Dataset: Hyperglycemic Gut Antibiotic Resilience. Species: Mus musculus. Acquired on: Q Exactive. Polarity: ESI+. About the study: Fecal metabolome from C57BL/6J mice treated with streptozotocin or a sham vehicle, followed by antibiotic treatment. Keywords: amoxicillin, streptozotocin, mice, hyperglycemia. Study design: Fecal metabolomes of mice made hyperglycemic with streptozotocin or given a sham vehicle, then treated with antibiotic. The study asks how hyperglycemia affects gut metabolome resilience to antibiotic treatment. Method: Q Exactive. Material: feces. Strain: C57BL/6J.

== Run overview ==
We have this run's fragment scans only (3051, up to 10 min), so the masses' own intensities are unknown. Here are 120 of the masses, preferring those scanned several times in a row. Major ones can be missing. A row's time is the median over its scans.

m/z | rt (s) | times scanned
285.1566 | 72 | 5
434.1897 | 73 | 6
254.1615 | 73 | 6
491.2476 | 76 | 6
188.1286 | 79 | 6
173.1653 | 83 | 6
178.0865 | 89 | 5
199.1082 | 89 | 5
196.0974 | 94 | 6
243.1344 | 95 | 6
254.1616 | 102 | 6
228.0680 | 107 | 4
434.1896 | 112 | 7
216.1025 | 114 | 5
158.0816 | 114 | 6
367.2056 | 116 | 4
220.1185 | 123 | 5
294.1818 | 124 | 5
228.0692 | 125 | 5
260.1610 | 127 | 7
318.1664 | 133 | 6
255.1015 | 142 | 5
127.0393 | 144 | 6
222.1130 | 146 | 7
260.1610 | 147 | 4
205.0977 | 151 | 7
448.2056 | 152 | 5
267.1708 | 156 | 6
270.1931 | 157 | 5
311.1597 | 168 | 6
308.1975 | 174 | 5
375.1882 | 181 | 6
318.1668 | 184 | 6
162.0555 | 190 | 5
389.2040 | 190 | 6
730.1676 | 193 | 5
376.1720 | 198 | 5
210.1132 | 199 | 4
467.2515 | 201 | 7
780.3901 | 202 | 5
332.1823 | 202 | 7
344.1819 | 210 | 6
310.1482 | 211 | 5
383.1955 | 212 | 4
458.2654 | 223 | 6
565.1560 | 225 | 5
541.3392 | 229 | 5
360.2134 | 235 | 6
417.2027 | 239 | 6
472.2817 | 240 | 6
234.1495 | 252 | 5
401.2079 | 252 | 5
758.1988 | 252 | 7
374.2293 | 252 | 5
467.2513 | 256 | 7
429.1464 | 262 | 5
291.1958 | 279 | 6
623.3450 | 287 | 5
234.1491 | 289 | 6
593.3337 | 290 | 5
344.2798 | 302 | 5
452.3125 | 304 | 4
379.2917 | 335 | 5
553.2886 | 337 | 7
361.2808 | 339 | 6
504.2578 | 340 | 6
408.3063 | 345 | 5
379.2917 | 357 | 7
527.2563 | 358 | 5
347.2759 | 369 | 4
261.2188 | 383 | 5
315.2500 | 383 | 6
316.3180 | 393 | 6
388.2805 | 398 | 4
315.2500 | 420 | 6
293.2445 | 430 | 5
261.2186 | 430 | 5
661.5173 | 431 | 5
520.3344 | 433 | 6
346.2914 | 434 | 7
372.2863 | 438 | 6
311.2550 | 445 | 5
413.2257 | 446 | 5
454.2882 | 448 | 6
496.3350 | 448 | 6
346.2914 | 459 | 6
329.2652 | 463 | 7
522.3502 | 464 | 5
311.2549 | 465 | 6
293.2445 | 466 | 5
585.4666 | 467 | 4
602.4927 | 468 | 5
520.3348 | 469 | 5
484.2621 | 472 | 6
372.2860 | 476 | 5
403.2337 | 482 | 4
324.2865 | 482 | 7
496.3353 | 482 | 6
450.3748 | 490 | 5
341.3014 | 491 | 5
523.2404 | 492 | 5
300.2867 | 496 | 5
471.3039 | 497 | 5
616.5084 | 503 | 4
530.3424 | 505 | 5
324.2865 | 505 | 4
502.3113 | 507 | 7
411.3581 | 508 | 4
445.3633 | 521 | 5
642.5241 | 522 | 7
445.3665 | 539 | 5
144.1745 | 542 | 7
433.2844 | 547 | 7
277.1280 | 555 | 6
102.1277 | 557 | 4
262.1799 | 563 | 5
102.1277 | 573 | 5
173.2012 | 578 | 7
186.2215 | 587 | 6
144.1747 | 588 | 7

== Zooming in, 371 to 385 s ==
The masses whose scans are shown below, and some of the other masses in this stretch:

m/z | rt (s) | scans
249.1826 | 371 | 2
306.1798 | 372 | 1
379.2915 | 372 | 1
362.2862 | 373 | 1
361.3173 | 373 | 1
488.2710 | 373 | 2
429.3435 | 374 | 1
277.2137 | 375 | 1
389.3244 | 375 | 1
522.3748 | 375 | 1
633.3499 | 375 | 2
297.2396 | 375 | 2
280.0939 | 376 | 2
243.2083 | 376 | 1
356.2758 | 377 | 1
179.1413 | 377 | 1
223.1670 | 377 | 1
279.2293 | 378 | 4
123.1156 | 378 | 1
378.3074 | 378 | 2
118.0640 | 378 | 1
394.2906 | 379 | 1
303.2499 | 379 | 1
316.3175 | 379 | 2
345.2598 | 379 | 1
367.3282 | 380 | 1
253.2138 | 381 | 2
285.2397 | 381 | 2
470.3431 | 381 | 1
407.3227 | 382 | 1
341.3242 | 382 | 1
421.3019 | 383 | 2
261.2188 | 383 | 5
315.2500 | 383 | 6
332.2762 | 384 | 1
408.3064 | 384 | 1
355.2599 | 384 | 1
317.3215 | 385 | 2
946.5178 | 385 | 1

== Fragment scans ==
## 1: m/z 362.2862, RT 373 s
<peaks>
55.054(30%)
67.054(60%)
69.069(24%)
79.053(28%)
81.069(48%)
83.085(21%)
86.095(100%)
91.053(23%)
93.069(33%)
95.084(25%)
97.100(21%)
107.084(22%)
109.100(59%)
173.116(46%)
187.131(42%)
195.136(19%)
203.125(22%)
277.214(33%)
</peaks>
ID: Ion formula C19H40NO5+; adduct and structure open.
Assigned peaks: 277.214 C18H29O2+ | 195.136 C12H19O2+ | 187.131 C10H19O3+ | 173.116 C9H17O3+ | 109.100 C8H13+ | 107.084 C8H11+ | 97.100 C7H13+ | 95.084 C7H11+ | 93.069 C7H9+ | 91.053 C7H7+ | 83.085 C6H11+ | 81.069 C6H9+ | 79.053 C6H7+ | 69.069 C5H9+ | 67.054 C5H7+ | 55.054 C4H7+

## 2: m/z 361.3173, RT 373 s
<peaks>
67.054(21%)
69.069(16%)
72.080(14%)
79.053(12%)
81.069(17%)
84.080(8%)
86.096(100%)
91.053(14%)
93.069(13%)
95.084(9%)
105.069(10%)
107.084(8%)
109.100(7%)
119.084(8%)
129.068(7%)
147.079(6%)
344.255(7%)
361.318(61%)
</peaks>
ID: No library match. Ranked ion formulas (unconfirmed): C23H41N2O+, score 0.18. By mass alone: 86.096 C5H12N+, 84.080 C5H10N+, 72.080 C4H10N+, 69.069 C5H9+. Commonly read as 86.096 (leucine or isoleucine immonium), though other structures fit.

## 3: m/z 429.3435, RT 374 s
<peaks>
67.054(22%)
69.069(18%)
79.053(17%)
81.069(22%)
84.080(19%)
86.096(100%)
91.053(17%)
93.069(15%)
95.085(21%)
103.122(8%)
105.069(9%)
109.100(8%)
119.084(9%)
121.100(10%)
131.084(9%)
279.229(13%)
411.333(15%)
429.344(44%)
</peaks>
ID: Best ion formula, uncertain: C22H45N4O4+. A better scan would help confirm this.
Assigned peaks: 429.344 C22H45N4O4+ precursor | 411.333 C22H43N4O3+ (loss of H2O) | 131.084 C10H11+ | 121.100 C9H13+ | 119.084 C9H11+ | 109.100 C8H13+ | 105.069 C8H9+ | 103.122 C5H15N2+ | 95.085 C7H11+ | 93.069 C7H9+ | 91.053 C7H7+ | 86.096 C5H12N+ | 84.080 C5H10N+ | 81.069 C6H9+ | 79.053 C6H7+ | 69.069 C5H9+ | 67.054 C5H7+

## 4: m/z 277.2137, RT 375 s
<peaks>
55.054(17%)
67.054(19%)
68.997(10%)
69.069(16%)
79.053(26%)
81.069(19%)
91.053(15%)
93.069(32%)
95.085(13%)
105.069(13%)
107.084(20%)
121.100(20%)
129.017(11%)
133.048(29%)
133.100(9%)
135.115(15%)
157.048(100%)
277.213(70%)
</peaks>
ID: Ion formula C18H29O2+; adduct and structure open.
Assigned peaks: 277.213 C18H29O2+ precursor | 135.115 C10H15+ | 133.100 C10H13+ | 121.100 C9H13+ | 107.084 C8H11+ | 105.069 C8H9+ | 95.085 C7H11+ | 93.069 C7H9+ | 91.053 C7H7+ | 81.069 C6H9+ | 79.053 C6H7+ | 69.069 C5H9+ | 68.997 C3HO2+ | 67.054 C5H7+ | 55.054 C4H7+

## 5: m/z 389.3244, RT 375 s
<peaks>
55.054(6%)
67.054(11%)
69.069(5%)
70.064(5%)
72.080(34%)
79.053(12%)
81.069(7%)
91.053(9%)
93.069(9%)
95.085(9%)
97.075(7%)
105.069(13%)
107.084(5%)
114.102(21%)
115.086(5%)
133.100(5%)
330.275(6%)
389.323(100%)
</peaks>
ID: Best ion formula, uncertain: C23H41N4O+.
Assigned peaks: 330.275 C22H36NO+ (loss of CH5N3) | 133.100 C10H13+ | 115.086 C5H11N2O+ | 114.102 C5H12N3+ | 107.084 C8H11+ | 105.069 C8H9+ | 97.075 C5H9N2+ | 95.085 C7H11+ | 93.069 C7H9+ | 91.053 C7H7+ | 81.069 C6H9+ | 79.053 C6H7+ | 72.080 C4H10N+ | 70.064 C4H8N+ | 69.069 C5H9+ | 67.054 C5H7+ | 55.054 C4H7+

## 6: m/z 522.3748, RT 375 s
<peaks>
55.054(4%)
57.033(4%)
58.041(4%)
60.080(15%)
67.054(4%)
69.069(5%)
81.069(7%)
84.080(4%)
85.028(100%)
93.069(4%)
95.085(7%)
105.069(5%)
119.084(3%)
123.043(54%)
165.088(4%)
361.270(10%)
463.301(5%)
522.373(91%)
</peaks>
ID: Likely formula C30H51NO6 ([M+H]+, ion C30H52NO6+).
Structure candidates for C30H51NO6 [M+H]+, most likely first: C[N+](C)(C)CC(CC(=O)[O-])OC(=O)CCCCCCCCCCCCCCCCc1cc(O)cc(O)c1 (in silico), p=0.13 | CC(CCCCCCCCCCCCCCc1cc(O)cc(O)c1)C(=O)OC(CC(=O)[O-])C[N+](C)(C)C (in silico), p=0.04 | something else, p=0.83
Assigned peaks: 522.373 C30H52NO6+ precursor | 463.301 C27H43O6+ (loss of C3H9N) | 361.270 C23H37O3+ | 123.043 C7H7O2+ | 105.069 C8H9+ | 95.085 C7H11+ | 85.028 C4H5O2+ | 84.080 C5H10N+ | 81.069 C6H9+ | 69.069 C5H9+ | 60.080 C3H10N+

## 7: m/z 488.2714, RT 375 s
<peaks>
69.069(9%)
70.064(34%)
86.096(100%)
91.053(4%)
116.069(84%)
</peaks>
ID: Best ion formula, uncertain: C26H38N3O6+. A better scan would help confirm this.
Assigned peaks: 116.069 C5H10NO2+ | 91.053 C7H7+ | 86.096 C5H12N+ | 70.064 C4H8N+ | 69.069 C5H9+

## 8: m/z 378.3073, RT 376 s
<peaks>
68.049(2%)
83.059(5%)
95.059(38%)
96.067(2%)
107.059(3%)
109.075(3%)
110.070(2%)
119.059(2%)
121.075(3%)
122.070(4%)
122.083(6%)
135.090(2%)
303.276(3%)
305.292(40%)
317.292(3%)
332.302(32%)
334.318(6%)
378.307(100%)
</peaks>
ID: Best ion formula, uncertain: C22H40N3O2+. A better scan would help confirm this.
Assigned peaks: 378.307 C22H40N3O2+ precursor | 334.318 C21H40N3+ (loss of CO2) | 332.302 C21H38N3+ (loss of CH2O2) | 317.292 C21H37N2+ (loss of CH3NO2) | 305.292 C20H37N2+ (loss of C2H3NO2) | 303.276 C20H35N2+ (loss of C2H5NO2) | 135.090 C8H11N2+ | 122.070 C6H8N3+ | 121.075 C7H9N2+ | 119.059 C7H7N2+ | 110.070 C5H8N3+ | 109.075 C6H9N2+ | 107.059 C6H7N2+ | 95.059 C5H7N2+ | 83.059 C4H7N2+ | 68.049 C4H6N+

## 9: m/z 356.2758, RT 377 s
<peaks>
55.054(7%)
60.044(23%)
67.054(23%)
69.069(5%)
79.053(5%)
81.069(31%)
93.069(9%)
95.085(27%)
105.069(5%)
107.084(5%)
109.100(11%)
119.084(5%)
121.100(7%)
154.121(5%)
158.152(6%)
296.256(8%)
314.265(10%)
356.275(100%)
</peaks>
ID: Ion formula C20H38NO4+; adduct and structure open. A better scan would help confirm this.
Assigned peaks: 356.275 C20H38NO4+ precursor | 314.265 C18H36NO3+ (loss of C2H2O) | 296.256 C18H34NO2+ (loss of C2H4O2) | 158.152 C9H20NO+ | 154.121 C9H16NO+ | 121.100 C9H13+ | 119.084 C9H11+ | 109.100 C8H13+ | 107.084 C8H11+ | 105.069 C8H9+ | 95.085 C7H11+ | 93.069 C7H9+ | 81.069 C6H9+ | 79.053 C6H7+ | 69.069 C5H9+ | 67.054 C5H7+ | 60.044 C2H6NO+ | 55.054 C4H7+

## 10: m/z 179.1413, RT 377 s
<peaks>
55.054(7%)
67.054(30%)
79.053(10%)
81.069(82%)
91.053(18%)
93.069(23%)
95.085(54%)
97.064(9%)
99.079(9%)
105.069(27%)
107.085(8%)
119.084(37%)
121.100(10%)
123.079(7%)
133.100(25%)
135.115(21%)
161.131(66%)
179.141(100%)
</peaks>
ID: Level 3: related to the [M+H-2H2O]+ ion of 12-Hydroxy lauric acid, O=C(O)CCCCCCCCCCCO, with -H2 (-2.0157 Da). That gives C12H19O+. The link is tentative.
Assigned peaks: 179.141 C12H19O+ precursor | 161.131 C12H17+ (loss of H2O) | 135.115 C10H15+ (loss of C2H4O) | 133.100 C10H13+ (loss of C2H6O) | 123.079 C8H11O+ (loss of C4H8) | 121.100 C9H13+ (loss of C3H6O) | 119.084 C9H11+ (loss of C3H8O) | 107.085 C8H11+ (loss of C4H8O) | 105.069 C8H9+ (loss of C4H10O) | 99.079 C6H11O+ (loss of C6H8) | 97.064 C6H9O+ (loss of C6H10) | 95.085 C7H11+ (loss of C5H8O) | 93.069 C7H9+ (loss of C5H10O) | 91.053 C7H7+ (loss of C5H12O) | 81.069 C6H9+ (loss of C6H10O) | 79.053 C6H7+ | 67.054 C5H7+ | 55.054 C4H7+

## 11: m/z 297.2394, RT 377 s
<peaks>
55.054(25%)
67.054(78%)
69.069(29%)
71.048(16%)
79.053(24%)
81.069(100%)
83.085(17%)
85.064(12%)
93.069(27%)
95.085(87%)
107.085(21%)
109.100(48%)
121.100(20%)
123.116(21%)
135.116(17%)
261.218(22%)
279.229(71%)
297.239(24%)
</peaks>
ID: Best ion formula, uncertain: C18H33O3+. This ion alone may not settle the call.
Assigned peaks: 297.239 C18H33O3+ precursor | 279.229 C18H31O2+ (loss of H2O) | 261.218 C18H29O+ (loss of 2 H2O) | 135.116 C10H15+ | 123.116 C9H15+ | 121.100 C9H13+ | 109.100 C8H13+ | 107.085 C8H11+ | 95.085 C7H11+ | 93.069 C7H9+ | 85.064 C5H9O+ | 83.085 C6H11+ | 81.069 C6H9+ | 79.053 C6H7+ | 71.048 C4H7O+ | 69.069 C5H9+ | 67.054 C5H7+ | 55.054 C4H7+

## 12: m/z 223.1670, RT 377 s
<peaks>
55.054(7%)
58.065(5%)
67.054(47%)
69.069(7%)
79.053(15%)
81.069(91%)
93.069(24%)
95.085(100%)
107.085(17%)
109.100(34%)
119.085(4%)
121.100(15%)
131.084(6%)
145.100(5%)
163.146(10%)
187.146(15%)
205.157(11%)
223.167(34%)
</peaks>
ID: Ion formula C14H23O2+; adduct and structure open. A better scan would help confirm this.
Assigned peaks: 223.167 C14H23O2+ precursor | 205.157 C14H21O+ (loss of H2O) | 187.146 C14H19+ (loss of 2 H2O) | 145.100 C11H13+ | 121.100 C9H13+ | 119.085 C9H11+ | 109.100 C8H13+ | 107.085 C8H11+ | 95.085 C7H11+ | 93.069 C7H9+ | 81.069 C6H9+ | 79.053 C6H7+ | 69.069 C5H9+ | 67.054 C5H7+ | 55.054 C4H7+

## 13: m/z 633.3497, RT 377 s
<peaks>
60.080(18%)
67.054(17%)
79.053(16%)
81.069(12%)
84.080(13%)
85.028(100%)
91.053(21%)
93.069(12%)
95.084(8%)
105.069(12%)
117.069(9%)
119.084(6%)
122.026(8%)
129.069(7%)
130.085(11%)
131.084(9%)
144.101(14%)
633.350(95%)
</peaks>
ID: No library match. No confident formula. By mass alone: 84.080 C5H10N+, 60.080 C3H10N+.

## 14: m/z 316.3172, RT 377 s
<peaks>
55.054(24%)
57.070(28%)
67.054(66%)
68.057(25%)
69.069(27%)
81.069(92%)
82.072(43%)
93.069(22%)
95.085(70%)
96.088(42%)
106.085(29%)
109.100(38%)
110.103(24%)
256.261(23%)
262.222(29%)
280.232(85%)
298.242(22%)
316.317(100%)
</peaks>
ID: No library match. No confident formula. By mass alone: 106.085 C4H12NO2+, 69.069 C5H9+, 57.070 C4H9+, 55.054 C4H7+.

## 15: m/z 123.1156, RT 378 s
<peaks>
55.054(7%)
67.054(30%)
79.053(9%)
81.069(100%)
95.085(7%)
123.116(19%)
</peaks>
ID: Best ion formula, uncertain: C9H15+. A better scan would help confirm this.
Assigned peaks: 123.116 C9H15+ precursor | 95.085 C7H11+ (loss of C2H4) | 81.069 C6H9+ (loss of C3H6) | 79.053 C6H7+ (loss of C3H8) | 67.054 C5H7+ (loss of C4H8) | 55.054 C4H7+ (loss of C5H8)

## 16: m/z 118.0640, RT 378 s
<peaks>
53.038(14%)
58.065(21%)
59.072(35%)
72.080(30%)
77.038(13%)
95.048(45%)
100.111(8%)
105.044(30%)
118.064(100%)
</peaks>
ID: Ion formula C8H8N+; adduct and structure open.

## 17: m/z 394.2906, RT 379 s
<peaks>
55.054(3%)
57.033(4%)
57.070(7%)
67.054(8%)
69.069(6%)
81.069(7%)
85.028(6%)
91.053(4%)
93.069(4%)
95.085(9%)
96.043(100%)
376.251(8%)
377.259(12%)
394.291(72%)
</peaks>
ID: Best ion formula, uncertain: C23H40NO4+.
Assigned peaks: 394.291 C23H40NO4+ precursor | 96.043 C5H6NO+ | 95.085 C7H11+ | 91.053 C7H7+ | 85.028 C4H5O2+ | 81.069 C6H9+ | 69.069 C5H9+ | 67.054 C5H7+ | 57.070 C4H9+

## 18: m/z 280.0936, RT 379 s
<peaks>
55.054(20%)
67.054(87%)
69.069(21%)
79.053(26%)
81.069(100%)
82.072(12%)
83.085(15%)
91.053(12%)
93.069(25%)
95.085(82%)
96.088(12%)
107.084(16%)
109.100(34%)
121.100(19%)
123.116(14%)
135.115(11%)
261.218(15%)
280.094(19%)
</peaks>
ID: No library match. Ranked ion formulas (unconfirmed): C10H19NO6P+, score 0.32. By mass alone: 83.085 C6H11+, 69.069 C5H9+, 55.054 C4H7+.

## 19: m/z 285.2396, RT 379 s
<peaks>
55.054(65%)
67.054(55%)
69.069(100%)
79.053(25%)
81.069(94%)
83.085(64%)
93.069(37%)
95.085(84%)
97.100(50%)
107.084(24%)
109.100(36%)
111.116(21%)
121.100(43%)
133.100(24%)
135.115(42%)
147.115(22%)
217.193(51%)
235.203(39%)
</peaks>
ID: Ion formula C17H33O3+; adduct and structure open. A better scan would help confirm this.
Assigned peaks: 235.203 C16H27O+ | 217.193 C16H25+ | 147.115 C11H15+ | 135.115 C10H15+ | 133.100 C10H13+ | 121.100 C9H13+ | 111.116 C8H15+ | 109.100 C8H13+ | 107.084 C8H11+ | 97.100 C7H13+ | 95.085 C7H11+ | 93.069 C7H9+ | 83.085 C6H11+ | 81.069 C6H9+ | 79.053 C6H7+ | 69.069 C5H9+ | 67.054 C5H7+ | 55.054 C4H7+

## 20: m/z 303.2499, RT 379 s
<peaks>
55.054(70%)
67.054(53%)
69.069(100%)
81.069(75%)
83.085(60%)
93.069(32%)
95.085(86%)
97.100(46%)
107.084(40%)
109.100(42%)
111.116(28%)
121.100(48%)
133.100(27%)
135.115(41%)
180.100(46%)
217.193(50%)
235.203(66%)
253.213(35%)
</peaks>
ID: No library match. No confident formula. By mass alone: 111.116 C8H15+, 97.100 C7H13+, 83.085 C6H11+, 69.069 C5H9+, 55.054 C4H7+.

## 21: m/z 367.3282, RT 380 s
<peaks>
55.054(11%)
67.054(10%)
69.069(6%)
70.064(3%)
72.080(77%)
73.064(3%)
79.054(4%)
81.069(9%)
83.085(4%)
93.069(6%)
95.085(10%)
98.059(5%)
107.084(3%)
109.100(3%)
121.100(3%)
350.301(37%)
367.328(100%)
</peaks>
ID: A weak lead: FA 18:2;O amide of putrescine, C22H42N2O2, [M+H]+. A better scan would help confirm this.
Assigned peaks: 367.328 C22H43N2O2+ precursor | 350.301 C22H40NO2+ (loss of NH3) | 121.100 C9H13+ | 109.100 C8H13+ | 98.059 C5H8NO+ | 95.085 C7H11+ | 93.069 C7H9+ | 83.085 C6H11+ | 81.069 C6H9+ | 79.054 C6H7+ | 72.080 C4H10N+ | 69.069 C5H9+ | 67.054 C5H7+ | 55.054 C4H7+

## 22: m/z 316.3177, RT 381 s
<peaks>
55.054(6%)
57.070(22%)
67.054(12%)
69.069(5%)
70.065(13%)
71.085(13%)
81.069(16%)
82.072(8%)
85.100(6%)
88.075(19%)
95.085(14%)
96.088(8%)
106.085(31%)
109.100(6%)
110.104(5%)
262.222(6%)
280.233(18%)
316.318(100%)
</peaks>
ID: Best ion formula, uncertain: C19H42NO2+. A better scan would help confirm this.
Assigned peaks: 316.318 C19H42NO2+ precursor | 109.100 C8H13+ | 95.085 C7H11+ | 85.100 C6H13+ | 81.069 C6H9+ | 71.085 C5H11+ | 69.069 C5H9+ | 67.054 C5H7+ | 57.070 C4H9+ | 55.054 C4H7+

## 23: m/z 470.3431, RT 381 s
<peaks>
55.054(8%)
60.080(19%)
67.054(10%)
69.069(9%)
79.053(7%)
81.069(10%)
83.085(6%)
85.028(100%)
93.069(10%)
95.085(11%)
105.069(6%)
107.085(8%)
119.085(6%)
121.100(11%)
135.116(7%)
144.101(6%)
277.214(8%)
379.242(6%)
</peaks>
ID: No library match. Ranked ion formulas (unconfirmed): C26H48NO6+, score 0.09. By mass alone: 83.085 C6H11+, 69.069 C5H9+, 60.080 C3H10N+, 55.054 C4H7+.

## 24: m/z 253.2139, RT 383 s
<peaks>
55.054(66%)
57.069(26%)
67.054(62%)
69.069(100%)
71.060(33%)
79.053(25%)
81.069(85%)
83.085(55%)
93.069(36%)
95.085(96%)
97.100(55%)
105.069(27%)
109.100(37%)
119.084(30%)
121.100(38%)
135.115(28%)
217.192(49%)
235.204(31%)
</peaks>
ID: Ion formula C16H29O2+; adduct and structure open.
Assigned peaks: 235.204 C16H27O+ (loss of H2O) | 135.115 C10H15+ | 121.100 C9H13+ | 119.084 C9H11+ | 109.100 C8H13+ | 105.069 C8H9+ | 97.100 C7H13+ | 95.085 C7H11+ | 93.069 C7H9+ | 83.085 C6H11+ | 81.069 C6H9+ | 79.053 C6H7+ | 69.069 C5H9+ | 67.054 C5H7+ | 57.069 C4H9+ | 55.054 C4H7+

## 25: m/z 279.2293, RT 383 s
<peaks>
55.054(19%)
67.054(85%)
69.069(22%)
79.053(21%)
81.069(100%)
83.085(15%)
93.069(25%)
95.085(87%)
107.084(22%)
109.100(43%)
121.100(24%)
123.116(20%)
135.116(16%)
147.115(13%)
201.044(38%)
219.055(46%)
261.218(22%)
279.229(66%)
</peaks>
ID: Ion formula C18H31O2+; adduct and structure open. A better scan would help confirm this.
Assigned peaks: 279.229 C18H31O2+ precursor | 261.218 C18H29O+ (loss of H2O) | 147.115 C11H15+ | 135.116 C10H15+ | 123.116 C9H15+ | 121.100 C9H13+ | 109.100 C8H13+ | 107.084 C8H11+ | 95.085 C7H11+ | 93.069 C7H9+ | 83.085 C6H11+ | 81.069 C6H9+ | 79.053 C6H7+ | 69.069 C5H9+ | 67.054 C5H7+ | 55.054 C4H7+

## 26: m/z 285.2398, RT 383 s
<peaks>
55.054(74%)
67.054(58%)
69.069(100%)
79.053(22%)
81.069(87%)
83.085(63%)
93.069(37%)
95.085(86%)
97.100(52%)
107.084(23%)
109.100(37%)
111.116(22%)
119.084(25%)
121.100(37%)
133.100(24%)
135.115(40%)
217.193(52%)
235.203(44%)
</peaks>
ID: Ion formula C17H33O3+; adduct and structure open. A better scan would help confirm this.
Assigned peaks: 235.203 C16H27O+ | 217.193 C16H25+ | 135.115 C10H15+ | 133.100 C10H13+ | 121.100 C9H13+ | 119.084 C9H11+ | 111.116 C8H15+ | 109.100 C8H13+ | 107.084 C8H11+ | 97.100 C7H13+ | 95.085 C7H11+ | 93.069 C7H9+ | 83.085 C6H11+ | 81.069 C6H9+ | 79.053 C6H7+ | 69.069 C5H9+ | 67.054 C5H7+ | 55.054 C4H7+

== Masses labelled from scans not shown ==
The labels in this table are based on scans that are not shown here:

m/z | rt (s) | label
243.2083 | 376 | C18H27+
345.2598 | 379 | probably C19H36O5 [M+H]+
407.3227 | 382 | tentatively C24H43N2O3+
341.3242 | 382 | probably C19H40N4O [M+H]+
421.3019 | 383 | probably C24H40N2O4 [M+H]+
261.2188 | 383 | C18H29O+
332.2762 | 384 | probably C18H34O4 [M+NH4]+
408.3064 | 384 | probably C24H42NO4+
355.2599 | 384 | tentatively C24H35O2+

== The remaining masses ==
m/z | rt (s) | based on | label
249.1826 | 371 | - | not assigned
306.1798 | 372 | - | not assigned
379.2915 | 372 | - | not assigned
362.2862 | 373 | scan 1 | C19H40NO5+
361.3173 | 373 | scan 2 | not assigned
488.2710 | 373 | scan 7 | tentatively C26H38N3O6+
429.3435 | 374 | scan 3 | tentatively C22H45N4O4+
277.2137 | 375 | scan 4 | C18H29O2+
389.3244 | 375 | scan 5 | tentatively C23H41N4O+
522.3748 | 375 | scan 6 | probably C30H51NO6 [M+H]+
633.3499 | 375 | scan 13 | not assigned
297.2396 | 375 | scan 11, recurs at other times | tentatively C18H33O3+ (perhaps background, or a peak's tail)
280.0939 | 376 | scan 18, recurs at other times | not assigned (perhaps background, or a peak's tail)
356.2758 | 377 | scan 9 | probably C20H38NO4+
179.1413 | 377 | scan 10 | C12H19O+
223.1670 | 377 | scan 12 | probably C14H23O2+
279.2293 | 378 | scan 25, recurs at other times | probably C18H31O2+ (perhaps background, or a peak's tail)
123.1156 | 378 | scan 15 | tentatively C9H15+
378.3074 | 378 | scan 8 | tentatively C22H40N3O2+
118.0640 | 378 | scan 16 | probably C8H8N+
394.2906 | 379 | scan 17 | tentatively C23H40NO4+
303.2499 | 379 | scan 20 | not assigned
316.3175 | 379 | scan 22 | tentatively C19H42NO2+
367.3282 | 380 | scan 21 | tentatively FA 18:2;O amide of putrescine, C22H42N2O2 [M+H]+
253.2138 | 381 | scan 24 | C16H29O2+
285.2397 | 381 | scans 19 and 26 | probably C17H33O3+
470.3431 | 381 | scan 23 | not assigned
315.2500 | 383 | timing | probably [M+H]+ of the molecule that gives 332.2762 (C18H34O4)
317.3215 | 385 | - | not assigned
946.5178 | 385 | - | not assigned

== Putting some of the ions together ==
- At 384 s, 2 masses probably come from one molecule, C18H34O4: 332.2762 [M+NH4]+ and 315.2500 [M+H]+.